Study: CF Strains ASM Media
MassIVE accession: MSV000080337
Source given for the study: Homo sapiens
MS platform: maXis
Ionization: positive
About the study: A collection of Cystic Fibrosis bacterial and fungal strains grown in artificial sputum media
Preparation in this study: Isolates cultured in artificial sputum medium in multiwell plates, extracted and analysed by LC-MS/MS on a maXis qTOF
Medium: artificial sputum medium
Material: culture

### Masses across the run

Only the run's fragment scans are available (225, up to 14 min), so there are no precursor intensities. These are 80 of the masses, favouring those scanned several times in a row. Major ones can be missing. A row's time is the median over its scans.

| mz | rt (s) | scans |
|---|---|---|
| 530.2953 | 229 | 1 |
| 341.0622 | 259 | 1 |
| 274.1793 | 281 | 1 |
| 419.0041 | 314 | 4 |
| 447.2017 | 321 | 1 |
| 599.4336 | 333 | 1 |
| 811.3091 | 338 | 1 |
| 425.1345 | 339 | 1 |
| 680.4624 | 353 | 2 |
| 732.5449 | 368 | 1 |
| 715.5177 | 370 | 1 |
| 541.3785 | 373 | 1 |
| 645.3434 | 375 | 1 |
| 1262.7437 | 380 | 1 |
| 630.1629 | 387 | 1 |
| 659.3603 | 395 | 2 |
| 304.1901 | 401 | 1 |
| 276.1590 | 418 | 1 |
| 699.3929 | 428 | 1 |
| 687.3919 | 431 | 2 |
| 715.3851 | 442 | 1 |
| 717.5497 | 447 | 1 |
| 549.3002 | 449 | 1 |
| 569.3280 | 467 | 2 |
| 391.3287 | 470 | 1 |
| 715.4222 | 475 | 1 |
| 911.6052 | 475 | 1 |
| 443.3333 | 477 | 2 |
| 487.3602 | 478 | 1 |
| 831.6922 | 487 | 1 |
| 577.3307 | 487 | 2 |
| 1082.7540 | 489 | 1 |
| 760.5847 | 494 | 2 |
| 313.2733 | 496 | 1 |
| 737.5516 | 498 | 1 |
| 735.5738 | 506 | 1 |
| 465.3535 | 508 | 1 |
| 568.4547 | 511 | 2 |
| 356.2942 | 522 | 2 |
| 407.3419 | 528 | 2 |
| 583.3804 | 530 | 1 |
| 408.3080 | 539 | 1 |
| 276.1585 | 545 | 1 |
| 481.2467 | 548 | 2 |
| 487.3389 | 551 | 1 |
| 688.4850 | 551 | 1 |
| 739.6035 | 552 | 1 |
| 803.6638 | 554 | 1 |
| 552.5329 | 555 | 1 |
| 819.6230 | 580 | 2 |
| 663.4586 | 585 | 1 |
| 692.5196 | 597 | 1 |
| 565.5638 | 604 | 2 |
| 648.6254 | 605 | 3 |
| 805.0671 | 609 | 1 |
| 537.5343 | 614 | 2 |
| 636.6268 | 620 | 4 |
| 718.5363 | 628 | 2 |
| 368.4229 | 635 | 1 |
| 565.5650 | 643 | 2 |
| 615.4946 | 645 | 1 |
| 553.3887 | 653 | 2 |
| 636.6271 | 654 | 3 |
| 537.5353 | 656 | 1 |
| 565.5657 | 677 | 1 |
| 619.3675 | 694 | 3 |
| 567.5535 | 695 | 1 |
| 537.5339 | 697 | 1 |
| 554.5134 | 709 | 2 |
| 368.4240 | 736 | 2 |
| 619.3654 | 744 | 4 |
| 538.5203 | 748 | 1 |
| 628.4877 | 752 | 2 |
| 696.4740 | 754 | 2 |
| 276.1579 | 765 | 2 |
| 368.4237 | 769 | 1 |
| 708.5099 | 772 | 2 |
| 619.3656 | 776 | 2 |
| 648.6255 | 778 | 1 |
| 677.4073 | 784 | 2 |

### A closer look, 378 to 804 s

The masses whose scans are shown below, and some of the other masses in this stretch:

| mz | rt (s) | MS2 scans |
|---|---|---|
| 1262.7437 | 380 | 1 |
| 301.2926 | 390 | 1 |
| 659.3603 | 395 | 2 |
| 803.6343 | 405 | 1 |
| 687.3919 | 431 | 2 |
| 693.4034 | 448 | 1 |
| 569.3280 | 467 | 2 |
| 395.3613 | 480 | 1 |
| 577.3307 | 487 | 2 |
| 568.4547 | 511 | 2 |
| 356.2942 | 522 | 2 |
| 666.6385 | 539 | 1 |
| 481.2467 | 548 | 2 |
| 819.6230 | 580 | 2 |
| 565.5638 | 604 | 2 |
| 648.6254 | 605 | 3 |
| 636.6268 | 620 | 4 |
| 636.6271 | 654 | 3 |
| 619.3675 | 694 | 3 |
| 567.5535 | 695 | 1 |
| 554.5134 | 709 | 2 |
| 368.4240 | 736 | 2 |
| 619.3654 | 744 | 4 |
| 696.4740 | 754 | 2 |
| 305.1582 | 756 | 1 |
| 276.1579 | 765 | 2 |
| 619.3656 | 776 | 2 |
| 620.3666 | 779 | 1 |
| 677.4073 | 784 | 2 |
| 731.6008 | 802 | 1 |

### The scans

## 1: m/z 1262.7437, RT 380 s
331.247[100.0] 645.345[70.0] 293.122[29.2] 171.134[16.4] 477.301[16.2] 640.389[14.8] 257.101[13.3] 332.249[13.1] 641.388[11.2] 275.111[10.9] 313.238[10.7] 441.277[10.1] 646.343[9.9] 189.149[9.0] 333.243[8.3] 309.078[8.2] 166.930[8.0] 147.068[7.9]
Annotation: Ion formula probably C60H112NO26+. Another ion of the same compound would help confirm this. (p = 0.77).
Assigned peaks:
  189.149 = C10H21O3+
  257.101 = C12H17O6+
  275.111 = C12H19O7+
  293.122 = C12H21O8+
  313.238 = C18H33O4+
  331.247 = C18H35O5+
  333.243 = C21H33O3+
  441.277 = C31H37O2+
  477.301 = C31H41O4+

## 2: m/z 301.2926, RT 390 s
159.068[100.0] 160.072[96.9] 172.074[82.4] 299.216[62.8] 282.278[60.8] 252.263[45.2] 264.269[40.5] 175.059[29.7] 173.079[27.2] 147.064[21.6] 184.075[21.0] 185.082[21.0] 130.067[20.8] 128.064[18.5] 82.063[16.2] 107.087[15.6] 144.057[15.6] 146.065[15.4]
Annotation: Fragments with one fitting formula: 107.087 C8H11+. No formula scored well. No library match.

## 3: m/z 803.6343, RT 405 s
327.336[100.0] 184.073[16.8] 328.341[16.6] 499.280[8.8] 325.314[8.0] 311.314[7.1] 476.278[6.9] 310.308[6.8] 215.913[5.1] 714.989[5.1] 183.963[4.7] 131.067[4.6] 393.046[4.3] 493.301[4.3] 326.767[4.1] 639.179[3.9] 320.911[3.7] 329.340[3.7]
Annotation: Ion formula probably C44H88N2O8P+. Another ion of the same compound would help confirm this. (p = 0.52).
Assigned peaks:
  183.963 = C2H3NO7P+
  184.073 = C5H15NO4P+
  310.308 = C20H40NO+
  327.336 = C20H43N2O+
  476.278 = C23H43NO7P+
  493.301 = C23H46N2O7P+

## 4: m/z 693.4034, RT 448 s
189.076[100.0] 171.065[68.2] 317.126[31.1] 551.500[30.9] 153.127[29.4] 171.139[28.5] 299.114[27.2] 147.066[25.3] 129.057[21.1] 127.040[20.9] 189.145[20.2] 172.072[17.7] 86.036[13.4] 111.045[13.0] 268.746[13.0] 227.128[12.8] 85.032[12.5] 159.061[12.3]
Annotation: Ion formula probably C34H61O14+. (p = 0.54).
Assigned peaks:
  111.045 = C6H7O2+
  127.040 = C6H7O3+
  147.066 = C6H11O4+
  153.127 = C10H17O+
  171.065 = C8H11O4+
  171.139 = C10H19O2+
  189.076 = C8H13O5+
  227.128 = C12H19O4+
  299.114 = C14H19O7+
  317.126 = C14H21O8+

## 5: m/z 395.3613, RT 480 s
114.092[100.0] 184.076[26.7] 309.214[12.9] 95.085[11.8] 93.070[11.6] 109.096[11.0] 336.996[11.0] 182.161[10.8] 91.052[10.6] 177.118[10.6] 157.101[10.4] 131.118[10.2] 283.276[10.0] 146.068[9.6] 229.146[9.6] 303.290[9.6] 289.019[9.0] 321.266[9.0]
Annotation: Fragments with one fitting formula: 157.101 C12H13+, 93.070 C7H9+. No formula scored well. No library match.

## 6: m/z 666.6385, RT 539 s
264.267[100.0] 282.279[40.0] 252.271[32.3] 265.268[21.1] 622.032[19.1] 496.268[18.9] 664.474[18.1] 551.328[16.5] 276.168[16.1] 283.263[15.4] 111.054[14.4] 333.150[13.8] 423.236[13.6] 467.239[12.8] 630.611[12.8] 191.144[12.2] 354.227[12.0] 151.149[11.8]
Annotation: Probably Cer 42:1;O3, C42H83NO4, as [M+H]+. Some main peaks are unassigned, so the spectrum may be mixed.

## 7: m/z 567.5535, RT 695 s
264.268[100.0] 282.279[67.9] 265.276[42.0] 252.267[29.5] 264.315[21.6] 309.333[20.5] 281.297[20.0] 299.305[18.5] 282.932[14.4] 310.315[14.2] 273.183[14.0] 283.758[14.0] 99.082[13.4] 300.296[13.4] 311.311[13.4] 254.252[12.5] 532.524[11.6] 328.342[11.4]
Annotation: A weak lead: Cer 36:1;O2, C36H71NO3, [M+H]+. What was isolated is the M+1 isotope of that ion. (p = 0.51)

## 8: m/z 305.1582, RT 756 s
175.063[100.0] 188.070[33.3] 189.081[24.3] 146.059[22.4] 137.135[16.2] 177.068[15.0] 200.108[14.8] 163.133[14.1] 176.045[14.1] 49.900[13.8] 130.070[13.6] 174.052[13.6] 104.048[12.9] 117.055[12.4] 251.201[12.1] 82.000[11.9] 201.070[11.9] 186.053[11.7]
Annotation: Fragments with one fitting formula: 163.133 C8H19O3+, 117.055 C5H9O3+. No formula scored well. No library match.

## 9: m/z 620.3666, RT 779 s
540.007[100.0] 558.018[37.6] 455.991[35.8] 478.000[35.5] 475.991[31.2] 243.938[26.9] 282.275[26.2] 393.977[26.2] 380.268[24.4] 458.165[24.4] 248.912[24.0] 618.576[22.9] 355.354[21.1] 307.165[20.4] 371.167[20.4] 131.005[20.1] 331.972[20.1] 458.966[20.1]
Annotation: Ion formula probably C30H54NO12+. The call may need more than this one scan. Some main peaks are unassigned, so the spectrum may be mixed.

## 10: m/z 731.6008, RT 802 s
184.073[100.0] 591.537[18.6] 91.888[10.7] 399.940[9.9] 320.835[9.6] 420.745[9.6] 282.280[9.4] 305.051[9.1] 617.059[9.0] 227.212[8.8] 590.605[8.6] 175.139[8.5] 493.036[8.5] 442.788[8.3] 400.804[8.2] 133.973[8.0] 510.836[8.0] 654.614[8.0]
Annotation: Ion formula C41H84N2O6P+; adduct and structure open. A better scan would help confirm this. (p = 0.94).
Assigned peaks:
  184.073 = C5H15NO4P+
  227.212 = C13H27N2O+
  282.280 = C18H36NO+

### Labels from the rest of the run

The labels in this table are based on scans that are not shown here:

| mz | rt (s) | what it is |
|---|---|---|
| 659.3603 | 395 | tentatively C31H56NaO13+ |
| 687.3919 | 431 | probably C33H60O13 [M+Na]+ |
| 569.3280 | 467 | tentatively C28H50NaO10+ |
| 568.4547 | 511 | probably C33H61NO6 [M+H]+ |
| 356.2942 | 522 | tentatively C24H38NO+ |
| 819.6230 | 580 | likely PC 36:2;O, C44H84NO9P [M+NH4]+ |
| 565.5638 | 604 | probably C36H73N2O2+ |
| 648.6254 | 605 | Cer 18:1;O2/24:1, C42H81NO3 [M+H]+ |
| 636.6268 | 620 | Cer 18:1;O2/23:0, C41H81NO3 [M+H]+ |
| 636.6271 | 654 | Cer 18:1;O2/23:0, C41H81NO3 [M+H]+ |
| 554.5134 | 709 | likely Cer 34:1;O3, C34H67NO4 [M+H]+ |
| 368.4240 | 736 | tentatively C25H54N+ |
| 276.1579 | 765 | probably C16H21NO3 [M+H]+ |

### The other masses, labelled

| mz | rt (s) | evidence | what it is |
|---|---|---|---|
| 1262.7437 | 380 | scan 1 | tentatively C60H112NO26+ |
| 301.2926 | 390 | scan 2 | unassigned |
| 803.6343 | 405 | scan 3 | tentatively C44H88N2O8P+ |
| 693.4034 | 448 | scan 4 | tentatively C34H61O14+ |
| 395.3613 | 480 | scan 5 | unassigned |
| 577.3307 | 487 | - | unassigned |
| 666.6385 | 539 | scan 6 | likely Cer 42:1;O3, C42H83NO4 [M+H]+ (the spectrum may be mixed) |
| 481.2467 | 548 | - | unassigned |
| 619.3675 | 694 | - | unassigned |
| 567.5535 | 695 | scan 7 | perhaps an isotope peak of C36H72NO3+ |
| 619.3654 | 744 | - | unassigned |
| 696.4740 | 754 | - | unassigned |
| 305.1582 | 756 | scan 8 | unassigned |
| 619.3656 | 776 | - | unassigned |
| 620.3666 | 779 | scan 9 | tentatively C30H54NO12+ (the spectrum may be mixed) |
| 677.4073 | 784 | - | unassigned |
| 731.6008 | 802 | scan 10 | probably C41H84N2O6P+ |